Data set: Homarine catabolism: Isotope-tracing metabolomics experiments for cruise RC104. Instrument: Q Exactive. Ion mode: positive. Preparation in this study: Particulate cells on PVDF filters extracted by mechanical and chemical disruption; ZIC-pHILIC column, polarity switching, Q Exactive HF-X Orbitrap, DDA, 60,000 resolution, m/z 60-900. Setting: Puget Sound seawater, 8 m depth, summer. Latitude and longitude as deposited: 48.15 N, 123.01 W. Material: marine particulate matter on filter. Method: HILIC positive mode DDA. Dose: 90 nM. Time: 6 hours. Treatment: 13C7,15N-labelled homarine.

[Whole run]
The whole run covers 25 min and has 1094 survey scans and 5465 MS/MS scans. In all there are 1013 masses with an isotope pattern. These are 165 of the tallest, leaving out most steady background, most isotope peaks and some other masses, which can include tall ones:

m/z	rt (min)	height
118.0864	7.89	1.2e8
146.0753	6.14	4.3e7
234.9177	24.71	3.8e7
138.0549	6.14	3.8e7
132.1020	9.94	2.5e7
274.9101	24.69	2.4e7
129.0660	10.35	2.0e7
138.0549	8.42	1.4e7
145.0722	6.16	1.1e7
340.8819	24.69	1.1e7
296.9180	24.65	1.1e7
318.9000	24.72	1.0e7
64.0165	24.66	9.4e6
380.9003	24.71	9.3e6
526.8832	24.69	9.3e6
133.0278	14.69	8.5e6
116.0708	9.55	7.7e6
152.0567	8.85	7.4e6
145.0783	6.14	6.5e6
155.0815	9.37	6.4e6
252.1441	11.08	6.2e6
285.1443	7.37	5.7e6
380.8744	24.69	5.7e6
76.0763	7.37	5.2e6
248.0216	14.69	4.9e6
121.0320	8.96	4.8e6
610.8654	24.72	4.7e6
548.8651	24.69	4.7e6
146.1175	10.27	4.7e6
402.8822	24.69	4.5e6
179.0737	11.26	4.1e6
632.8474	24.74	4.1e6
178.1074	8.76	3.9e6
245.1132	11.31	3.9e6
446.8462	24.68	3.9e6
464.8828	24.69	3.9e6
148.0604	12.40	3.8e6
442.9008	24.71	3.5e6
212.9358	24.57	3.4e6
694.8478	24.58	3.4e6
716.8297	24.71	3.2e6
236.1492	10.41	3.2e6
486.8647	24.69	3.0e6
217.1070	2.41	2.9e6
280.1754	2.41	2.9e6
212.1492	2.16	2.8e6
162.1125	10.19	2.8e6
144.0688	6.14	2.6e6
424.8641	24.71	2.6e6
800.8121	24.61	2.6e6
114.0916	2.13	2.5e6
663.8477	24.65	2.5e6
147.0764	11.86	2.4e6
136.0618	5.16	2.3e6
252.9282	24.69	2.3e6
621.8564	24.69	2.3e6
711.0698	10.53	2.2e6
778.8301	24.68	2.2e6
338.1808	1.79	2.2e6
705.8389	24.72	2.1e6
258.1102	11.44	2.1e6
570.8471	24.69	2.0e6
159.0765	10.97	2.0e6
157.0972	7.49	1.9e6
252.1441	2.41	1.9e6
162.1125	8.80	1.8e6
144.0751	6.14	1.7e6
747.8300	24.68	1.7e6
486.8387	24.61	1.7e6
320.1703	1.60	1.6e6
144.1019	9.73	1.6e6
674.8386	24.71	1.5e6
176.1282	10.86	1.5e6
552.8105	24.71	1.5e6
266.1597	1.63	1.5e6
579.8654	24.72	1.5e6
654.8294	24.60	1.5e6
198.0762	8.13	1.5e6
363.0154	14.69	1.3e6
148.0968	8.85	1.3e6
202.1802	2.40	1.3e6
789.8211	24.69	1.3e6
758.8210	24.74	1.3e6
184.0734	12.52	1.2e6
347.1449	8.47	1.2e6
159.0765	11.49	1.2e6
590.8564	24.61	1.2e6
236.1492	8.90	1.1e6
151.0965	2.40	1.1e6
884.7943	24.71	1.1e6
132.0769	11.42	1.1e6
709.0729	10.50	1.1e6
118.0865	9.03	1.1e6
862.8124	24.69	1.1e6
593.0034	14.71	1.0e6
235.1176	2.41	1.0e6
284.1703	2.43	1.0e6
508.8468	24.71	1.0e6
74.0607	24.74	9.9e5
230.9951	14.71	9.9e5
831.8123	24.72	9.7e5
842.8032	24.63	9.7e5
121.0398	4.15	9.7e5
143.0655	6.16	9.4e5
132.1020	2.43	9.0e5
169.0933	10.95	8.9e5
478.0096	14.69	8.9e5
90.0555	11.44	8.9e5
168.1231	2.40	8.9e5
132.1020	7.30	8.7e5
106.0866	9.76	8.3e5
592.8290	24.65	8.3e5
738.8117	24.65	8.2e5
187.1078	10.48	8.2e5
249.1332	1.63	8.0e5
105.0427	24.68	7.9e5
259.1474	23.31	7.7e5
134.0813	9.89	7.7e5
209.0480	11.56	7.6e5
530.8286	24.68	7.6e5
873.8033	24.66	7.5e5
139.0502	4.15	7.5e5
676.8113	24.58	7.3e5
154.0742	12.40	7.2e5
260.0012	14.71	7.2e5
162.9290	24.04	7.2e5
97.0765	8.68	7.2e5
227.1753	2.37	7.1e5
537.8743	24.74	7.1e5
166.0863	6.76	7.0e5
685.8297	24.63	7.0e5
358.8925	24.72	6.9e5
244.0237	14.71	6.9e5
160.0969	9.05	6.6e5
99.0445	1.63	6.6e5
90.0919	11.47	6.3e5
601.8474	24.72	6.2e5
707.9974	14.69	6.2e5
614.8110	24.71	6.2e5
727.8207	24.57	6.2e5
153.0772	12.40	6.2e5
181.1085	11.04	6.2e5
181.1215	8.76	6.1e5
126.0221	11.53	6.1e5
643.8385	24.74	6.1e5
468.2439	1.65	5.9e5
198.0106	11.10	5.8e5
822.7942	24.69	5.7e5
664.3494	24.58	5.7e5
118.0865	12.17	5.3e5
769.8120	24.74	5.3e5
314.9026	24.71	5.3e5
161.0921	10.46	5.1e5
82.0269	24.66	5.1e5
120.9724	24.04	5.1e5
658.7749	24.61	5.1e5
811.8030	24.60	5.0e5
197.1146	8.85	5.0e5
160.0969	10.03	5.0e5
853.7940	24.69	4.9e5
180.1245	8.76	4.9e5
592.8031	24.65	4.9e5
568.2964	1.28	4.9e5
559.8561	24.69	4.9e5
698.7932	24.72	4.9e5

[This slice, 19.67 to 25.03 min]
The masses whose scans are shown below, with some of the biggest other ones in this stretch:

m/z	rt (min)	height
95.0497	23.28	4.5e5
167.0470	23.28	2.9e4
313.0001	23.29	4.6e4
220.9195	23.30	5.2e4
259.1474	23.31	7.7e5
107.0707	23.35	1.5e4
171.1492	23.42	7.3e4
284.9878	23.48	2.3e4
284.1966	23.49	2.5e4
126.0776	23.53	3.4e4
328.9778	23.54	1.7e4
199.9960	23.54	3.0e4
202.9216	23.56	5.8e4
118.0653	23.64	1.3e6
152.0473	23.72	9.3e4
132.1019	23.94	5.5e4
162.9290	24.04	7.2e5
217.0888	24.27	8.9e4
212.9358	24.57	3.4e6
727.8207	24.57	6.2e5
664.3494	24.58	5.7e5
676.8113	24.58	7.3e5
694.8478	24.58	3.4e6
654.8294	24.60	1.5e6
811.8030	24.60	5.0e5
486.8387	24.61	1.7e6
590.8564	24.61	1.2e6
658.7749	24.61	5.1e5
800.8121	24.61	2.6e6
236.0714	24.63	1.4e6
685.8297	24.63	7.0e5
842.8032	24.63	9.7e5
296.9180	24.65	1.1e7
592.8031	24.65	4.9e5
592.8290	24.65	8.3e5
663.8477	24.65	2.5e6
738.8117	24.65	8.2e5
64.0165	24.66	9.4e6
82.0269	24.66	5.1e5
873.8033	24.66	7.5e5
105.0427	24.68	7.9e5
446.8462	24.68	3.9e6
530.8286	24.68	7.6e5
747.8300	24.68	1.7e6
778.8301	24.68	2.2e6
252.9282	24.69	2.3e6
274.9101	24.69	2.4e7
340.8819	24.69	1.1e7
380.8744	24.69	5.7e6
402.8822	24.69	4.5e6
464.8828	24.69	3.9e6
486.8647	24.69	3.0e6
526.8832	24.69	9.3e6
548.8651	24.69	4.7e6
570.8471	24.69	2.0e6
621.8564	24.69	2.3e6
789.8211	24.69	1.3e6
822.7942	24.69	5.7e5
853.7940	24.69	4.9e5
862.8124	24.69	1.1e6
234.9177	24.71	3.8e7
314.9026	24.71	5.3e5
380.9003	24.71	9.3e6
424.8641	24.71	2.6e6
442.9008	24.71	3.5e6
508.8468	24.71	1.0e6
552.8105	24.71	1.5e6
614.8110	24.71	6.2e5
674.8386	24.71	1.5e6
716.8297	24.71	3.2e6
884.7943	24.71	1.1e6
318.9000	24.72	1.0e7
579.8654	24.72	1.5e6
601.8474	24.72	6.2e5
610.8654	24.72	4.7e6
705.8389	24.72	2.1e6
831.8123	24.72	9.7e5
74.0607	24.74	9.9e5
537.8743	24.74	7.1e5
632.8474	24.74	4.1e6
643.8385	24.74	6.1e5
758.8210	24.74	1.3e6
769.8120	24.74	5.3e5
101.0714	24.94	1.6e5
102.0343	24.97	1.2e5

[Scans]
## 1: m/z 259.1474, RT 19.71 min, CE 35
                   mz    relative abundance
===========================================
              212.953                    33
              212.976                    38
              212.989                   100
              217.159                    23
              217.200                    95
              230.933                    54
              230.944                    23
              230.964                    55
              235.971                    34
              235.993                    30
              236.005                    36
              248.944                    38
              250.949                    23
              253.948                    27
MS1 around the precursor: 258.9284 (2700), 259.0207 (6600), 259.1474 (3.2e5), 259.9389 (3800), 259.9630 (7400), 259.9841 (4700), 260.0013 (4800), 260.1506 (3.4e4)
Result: Likely inorganic or metal-containing ion. A better scan would help confirm this.

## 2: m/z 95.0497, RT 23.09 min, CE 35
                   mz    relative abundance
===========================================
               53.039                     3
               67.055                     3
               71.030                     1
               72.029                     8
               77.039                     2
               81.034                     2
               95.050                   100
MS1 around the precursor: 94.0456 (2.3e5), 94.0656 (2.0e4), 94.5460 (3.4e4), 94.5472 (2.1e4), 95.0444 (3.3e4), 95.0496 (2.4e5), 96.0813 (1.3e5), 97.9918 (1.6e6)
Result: Losses from the precursor: H2O to 77.039, CO to 67.055, C2H2O to 53.039. By mass alone: 81.034 C5H5O+, 77.039 C6H5+.

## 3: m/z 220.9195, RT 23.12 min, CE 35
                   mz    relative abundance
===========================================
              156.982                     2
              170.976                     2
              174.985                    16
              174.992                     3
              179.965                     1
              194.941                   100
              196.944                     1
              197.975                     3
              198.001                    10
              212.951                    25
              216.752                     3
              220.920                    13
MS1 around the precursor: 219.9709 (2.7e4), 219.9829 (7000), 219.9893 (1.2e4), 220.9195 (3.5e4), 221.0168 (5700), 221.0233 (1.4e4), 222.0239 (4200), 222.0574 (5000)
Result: Likely inorganic or metal-containing ion.

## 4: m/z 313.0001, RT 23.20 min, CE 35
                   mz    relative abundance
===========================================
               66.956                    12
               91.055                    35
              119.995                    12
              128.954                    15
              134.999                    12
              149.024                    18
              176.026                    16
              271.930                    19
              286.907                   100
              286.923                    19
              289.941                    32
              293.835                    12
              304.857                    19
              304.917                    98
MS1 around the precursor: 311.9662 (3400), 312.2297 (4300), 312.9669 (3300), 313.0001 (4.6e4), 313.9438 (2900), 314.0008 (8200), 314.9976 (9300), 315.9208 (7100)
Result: Likely inorganic or metal-containing ion. A better scan would help confirm this.

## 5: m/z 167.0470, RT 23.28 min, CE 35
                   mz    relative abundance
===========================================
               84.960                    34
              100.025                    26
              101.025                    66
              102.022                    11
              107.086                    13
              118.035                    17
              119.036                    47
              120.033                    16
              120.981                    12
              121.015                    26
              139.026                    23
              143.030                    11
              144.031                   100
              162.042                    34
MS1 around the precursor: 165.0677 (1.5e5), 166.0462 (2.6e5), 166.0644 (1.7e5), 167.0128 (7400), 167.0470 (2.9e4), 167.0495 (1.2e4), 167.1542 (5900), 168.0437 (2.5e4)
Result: No annotation. The spectrum may be mixed.

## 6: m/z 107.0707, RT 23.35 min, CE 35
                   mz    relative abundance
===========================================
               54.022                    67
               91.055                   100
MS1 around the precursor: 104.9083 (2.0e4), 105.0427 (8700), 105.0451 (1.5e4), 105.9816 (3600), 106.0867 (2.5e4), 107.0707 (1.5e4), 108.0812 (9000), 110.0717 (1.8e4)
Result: Best ion formula, uncertain: C4H11O3+. A better scan would help confirm this.

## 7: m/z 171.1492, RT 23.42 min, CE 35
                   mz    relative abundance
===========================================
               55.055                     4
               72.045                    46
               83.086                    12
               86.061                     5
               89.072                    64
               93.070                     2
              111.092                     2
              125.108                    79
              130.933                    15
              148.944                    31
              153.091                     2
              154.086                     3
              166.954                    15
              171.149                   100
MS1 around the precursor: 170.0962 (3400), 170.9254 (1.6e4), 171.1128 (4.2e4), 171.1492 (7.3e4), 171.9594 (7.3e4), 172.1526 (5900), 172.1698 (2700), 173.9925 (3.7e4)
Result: Likely formula C9H18N2O ([M+H]+, ion C9H19N2O+).
Fragment ions: 55.055: C4H7+ | 72.045: C3H6NO+ (C6H13N lost) | 83.086: C6H11+ (C3H8N2O lost) | 86.061: C4H8NO+ (C5H11N lost) | 89.072: C3H9N2O+ (C6H10 lost) | 125.108: C7H13N2+ (C2H6O lost) | 171.149: C9H19N2O+ precursor

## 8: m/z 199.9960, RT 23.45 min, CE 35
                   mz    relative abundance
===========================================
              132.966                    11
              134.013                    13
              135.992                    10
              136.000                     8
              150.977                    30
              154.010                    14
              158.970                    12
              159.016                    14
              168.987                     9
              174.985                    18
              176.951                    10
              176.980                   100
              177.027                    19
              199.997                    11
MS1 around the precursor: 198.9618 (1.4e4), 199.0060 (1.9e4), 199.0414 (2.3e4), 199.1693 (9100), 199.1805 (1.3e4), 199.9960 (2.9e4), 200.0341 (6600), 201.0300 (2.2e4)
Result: Likely inorganic or metal-containing ion.

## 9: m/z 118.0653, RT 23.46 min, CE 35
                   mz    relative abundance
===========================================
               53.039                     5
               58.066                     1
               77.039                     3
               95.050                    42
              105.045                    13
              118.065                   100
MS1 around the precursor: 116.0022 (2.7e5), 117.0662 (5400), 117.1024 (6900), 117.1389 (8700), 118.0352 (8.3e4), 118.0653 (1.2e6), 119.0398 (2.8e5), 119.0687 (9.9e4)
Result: Best ion formula, uncertain: C8H8N+.

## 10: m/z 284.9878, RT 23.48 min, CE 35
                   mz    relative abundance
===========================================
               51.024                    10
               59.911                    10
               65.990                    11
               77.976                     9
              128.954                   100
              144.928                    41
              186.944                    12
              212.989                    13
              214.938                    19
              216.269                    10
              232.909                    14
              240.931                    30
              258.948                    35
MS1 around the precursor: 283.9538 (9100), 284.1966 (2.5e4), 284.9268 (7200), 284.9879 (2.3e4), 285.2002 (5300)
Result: Likely inorganic or metal-containing ion.

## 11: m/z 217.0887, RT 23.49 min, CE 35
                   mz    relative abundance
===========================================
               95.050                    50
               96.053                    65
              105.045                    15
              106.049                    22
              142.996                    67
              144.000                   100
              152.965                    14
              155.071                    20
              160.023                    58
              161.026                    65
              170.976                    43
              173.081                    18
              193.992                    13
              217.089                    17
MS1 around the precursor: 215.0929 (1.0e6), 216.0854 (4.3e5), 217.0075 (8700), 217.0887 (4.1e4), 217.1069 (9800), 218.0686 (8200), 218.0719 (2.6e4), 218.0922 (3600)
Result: Losses from the precursor: C4H8 to 161.026. By mass alone: 155.071 C8H11O3+, 95.050 C6H7O+.

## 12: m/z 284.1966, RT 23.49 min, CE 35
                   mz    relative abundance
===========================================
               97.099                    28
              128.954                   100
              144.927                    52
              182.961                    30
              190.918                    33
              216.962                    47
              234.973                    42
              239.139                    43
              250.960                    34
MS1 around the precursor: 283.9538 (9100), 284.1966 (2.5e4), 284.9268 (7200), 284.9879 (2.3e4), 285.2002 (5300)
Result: Likely inorganic or metal-containing ion. A better scan would help confirm this.

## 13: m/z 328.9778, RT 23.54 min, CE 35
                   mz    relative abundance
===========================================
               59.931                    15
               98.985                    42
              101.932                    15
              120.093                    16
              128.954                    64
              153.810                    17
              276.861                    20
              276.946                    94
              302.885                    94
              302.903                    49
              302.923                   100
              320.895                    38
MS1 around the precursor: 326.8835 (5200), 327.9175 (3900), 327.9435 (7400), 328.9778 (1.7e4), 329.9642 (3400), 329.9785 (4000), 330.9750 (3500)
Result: Likely inorganic or metal-containing ion.

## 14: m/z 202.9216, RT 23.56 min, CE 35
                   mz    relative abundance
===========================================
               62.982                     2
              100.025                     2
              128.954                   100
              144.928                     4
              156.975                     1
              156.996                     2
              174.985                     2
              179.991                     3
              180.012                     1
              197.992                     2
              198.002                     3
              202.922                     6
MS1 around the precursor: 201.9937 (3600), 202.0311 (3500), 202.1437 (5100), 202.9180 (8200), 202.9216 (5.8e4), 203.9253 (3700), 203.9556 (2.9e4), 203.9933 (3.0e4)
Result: Likely inorganic or metal-containing ion.

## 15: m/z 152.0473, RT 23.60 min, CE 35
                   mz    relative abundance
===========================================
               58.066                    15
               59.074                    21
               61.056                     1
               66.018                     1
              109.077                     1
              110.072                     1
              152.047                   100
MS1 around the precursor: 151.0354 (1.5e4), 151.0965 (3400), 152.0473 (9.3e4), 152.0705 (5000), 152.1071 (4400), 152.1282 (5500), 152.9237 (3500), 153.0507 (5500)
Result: Likely formula C6H11NO ([M+K]+, ion C6H11KNO+). This ion alone may not settle the call.
Fragment ions: 58.066: C3H8N+ (C3H3KO lost) | 152.047: C6H11KNO+ precursor

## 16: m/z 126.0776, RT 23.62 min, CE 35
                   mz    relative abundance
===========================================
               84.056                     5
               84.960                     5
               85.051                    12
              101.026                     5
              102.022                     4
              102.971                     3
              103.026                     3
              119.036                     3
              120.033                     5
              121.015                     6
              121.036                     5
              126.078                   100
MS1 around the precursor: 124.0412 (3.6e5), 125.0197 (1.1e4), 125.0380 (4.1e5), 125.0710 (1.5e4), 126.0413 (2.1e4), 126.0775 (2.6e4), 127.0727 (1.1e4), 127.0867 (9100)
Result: Composition C4H8N5+; not identified further. The spectrum may be mixed.

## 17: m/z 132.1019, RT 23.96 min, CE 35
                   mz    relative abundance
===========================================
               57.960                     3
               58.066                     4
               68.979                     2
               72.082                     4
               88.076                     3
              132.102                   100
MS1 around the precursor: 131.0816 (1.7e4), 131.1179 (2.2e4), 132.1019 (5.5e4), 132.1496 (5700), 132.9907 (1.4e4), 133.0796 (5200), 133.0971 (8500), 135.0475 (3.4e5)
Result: Likely formula C6H13NO2 ([M+H]+, ion C6H14NO2+).
Fragment ions: 58.066: C3H8N+ (C3H6O2 lost) | 72.082: C4H10N+ (C2H4O2 lost) | 88.076: C4H10NO+ (C2H4O lost) | 132.102: C6H14NO2+ precursor
Structure candidates, most likely first: 2-hydroxy-4,4-dimethylmorpholin-4-ium, C[N+]1(C)CCOC(O)C1 as [M]+ (0.07) | [(4R,5R)-3,4-dimethyl-1,3-oxazolidin-5-yl]methanol, CC1C(CO)OCN1C as [M+H]+ (0.03) | something else (0.90)

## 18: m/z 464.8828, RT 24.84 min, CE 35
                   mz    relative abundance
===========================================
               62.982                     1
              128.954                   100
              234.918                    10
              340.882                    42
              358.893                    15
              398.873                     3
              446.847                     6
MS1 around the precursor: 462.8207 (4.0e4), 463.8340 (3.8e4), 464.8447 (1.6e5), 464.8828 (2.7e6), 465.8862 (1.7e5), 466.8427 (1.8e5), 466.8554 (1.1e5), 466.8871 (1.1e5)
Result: Likely inorganic or metal-containing ion.

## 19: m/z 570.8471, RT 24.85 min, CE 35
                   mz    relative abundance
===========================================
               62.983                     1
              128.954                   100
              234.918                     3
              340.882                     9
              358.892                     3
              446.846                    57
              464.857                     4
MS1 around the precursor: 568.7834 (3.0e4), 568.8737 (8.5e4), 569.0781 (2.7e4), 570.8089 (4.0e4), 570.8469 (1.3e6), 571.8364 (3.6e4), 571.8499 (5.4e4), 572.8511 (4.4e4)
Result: Likely inorganic or metal-containing ion.

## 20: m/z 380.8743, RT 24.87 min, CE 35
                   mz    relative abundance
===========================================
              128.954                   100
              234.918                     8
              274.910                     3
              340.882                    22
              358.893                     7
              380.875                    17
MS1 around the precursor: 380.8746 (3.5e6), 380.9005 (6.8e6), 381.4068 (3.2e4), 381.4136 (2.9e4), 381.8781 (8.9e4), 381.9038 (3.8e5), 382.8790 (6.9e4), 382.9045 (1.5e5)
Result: Likely inorganic or metal-containing ion. The spectrum may be mixed.

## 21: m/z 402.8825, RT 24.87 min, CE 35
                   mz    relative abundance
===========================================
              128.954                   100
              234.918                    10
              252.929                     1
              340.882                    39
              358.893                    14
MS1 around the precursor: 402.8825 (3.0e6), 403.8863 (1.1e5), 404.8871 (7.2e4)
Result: Likely inorganic or metal-containing ion.

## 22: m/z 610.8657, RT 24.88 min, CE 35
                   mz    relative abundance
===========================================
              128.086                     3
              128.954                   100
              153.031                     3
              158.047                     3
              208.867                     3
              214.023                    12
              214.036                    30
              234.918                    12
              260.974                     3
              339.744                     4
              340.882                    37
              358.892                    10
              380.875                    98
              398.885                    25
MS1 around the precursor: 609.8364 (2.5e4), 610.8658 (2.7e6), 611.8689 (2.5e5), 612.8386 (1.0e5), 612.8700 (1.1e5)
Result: Likely inorganic or metal-containing ion.

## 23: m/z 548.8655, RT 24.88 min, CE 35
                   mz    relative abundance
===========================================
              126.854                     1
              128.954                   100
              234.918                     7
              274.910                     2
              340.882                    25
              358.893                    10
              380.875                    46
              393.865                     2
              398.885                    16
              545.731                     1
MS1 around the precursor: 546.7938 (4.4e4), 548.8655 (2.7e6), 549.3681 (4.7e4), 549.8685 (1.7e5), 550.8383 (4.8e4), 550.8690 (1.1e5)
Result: Likely inorganic or metal-containing ion.

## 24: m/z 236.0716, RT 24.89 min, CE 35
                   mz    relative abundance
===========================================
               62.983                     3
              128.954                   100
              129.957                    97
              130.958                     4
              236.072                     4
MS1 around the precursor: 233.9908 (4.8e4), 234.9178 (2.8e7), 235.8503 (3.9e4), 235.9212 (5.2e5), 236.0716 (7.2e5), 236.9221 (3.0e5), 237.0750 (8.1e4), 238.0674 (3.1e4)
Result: Likely inorganic or metal-containing ion.

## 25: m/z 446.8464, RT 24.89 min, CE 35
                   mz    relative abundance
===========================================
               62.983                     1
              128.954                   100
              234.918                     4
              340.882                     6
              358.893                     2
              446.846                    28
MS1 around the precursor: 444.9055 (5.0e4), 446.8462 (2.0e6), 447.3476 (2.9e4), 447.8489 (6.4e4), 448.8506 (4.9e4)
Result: Likely inorganic or metal-containing ion.

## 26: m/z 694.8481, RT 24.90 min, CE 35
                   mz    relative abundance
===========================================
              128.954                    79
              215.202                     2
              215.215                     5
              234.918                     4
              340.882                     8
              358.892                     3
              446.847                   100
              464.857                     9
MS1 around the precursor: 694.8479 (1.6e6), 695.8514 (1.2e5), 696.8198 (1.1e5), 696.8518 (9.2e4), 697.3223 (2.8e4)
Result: Likely inorganic or metal-containing ion.

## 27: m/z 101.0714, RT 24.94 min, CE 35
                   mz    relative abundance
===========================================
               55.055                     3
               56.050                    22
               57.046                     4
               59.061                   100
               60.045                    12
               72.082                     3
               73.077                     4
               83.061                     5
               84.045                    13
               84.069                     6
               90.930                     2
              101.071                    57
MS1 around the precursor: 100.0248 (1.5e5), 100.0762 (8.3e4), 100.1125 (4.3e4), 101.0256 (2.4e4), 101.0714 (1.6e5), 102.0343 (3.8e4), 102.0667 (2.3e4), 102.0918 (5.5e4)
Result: Losses from the precursor: NH3 to 84.045, C2H2O to 59.061, CH3NO to 56.050. By mass alone: 84.045 C4H6NO+.

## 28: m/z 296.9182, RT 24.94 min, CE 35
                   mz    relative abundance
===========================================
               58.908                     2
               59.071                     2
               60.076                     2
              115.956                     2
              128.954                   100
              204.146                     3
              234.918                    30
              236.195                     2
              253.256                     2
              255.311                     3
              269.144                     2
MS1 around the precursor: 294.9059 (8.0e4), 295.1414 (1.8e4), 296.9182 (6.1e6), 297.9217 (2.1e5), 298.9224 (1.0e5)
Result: Likely inorganic or metal-containing ion. A better scan would help confirm this.

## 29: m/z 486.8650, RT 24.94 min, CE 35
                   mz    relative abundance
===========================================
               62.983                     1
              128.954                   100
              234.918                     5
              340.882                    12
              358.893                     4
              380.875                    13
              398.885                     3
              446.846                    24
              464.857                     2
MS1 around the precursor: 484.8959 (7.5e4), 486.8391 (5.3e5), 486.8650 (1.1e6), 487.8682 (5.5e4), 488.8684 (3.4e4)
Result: Likely inorganic or metal-containing ion.

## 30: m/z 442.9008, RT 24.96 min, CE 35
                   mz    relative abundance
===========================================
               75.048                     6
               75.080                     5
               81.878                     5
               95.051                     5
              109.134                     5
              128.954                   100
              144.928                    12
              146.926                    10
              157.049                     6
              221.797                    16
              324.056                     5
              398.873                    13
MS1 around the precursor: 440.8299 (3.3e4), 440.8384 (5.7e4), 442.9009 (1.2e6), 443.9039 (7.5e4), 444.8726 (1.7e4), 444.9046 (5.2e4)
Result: Likely inorganic or metal-containing ion.

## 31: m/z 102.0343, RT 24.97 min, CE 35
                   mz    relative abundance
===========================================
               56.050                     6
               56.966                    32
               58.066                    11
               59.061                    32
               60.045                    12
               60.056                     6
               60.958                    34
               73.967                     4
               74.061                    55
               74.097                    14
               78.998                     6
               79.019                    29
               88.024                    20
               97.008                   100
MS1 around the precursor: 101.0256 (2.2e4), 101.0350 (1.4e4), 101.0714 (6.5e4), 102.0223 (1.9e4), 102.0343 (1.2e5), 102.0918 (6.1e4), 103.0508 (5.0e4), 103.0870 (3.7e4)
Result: Unassigned.

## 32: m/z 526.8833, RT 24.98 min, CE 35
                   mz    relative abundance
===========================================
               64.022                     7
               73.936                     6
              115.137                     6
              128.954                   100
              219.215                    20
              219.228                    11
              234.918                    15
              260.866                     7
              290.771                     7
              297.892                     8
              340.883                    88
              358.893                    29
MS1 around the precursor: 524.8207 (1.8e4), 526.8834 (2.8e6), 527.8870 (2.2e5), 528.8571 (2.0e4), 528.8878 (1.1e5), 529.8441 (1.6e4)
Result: Likely inorganic or metal-containing ion.

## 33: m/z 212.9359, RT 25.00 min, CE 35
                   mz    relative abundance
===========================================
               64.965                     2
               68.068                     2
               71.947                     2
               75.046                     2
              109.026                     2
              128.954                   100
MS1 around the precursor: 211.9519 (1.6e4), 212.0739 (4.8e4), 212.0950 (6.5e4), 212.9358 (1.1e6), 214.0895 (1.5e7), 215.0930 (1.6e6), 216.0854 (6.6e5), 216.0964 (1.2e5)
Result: Likely inorganic or metal-containing ion.

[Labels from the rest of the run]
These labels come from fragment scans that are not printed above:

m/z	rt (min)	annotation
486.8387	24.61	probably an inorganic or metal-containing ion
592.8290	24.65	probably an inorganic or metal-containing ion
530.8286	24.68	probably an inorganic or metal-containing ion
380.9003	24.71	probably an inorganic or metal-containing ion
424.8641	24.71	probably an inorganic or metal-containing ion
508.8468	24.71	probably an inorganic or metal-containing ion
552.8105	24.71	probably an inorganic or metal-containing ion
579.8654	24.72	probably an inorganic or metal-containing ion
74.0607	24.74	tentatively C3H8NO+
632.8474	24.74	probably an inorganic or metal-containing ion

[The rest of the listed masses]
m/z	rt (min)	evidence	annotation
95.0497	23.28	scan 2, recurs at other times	unknown (perhaps background, or a peak's tail)
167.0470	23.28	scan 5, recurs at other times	unknown (perhaps background, or a peak's tail)
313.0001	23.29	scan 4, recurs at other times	probably an inorganic or metal-containing ion (perhaps background, or a peak's tail)
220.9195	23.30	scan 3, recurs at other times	probably an inorganic or metal-containing ion (perhaps background, or a peak's tail)
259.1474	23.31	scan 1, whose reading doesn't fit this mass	unknown
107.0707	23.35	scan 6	tentatively C4H11O3+
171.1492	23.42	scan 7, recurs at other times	probably C9H18N2O [M+H]+ (perhaps background, or a peak's tail)
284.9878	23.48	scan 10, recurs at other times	probably an inorganic or metal-containing ion (perhaps background, or a peak's tail)
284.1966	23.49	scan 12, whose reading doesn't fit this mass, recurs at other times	unknown (perhaps background, or a peak's tail)
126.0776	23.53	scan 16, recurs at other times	probably C4H8N5+ (the spectrum may be mixed) (perhaps background, or a peak's tail)
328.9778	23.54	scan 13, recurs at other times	probably an inorganic or metal-containing ion (perhaps background, or a peak's tail)
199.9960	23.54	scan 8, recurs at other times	probably an inorganic or metal-containing ion (perhaps background, or a peak's tail)
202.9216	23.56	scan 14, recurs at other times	probably an inorganic or metal-containing ion (perhaps background, or a peak's tail)
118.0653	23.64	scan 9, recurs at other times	tentatively C8H8N+ (perhaps background, or a peak's tail)
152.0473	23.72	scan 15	probably C6H11NO [M+K]+
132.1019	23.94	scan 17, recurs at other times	probably C6H13NO2 [M+H]+ (perhaps background, or a peak's tail)
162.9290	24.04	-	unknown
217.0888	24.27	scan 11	unknown
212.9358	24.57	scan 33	probably an inorganic or metal-containing ion
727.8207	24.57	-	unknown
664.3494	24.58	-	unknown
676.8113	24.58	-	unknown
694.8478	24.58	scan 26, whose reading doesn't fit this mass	unknown
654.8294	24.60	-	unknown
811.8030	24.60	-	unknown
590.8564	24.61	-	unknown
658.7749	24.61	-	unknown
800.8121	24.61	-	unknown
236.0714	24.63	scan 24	probably an inorganic or metal-containing ion
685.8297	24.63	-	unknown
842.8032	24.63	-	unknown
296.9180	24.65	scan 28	probably an inorganic or metal-containing ion
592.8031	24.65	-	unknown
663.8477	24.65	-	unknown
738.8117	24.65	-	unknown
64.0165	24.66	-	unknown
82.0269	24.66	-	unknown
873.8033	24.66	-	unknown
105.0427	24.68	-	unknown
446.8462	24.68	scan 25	probably an inorganic or metal-containing ion
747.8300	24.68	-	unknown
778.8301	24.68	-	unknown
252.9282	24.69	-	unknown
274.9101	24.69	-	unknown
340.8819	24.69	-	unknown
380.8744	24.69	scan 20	probably an inorganic or metal-containing ion
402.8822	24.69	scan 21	probably an inorganic or metal-containing ion
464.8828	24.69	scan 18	probably an inorganic or metal-containing ion
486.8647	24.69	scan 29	probably an inorganic or metal-containing ion
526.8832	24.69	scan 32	probably an inorganic or metal-containing ion
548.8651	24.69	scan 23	probably an inorganic or metal-containing ion
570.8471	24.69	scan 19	probably an inorganic or metal-containing ion
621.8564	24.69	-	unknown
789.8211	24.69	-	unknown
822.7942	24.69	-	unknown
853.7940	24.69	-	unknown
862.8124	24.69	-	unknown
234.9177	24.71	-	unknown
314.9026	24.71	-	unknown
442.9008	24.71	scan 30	probably an inorganic or metal-containing ion
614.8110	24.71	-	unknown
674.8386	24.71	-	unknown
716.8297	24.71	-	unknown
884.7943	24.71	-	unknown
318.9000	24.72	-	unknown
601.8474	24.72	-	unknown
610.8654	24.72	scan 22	probably an inorganic or metal-containing ion
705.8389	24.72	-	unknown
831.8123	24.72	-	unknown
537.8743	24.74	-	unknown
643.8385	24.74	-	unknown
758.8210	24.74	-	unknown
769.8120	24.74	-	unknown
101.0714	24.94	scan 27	unknown
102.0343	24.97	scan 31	unknown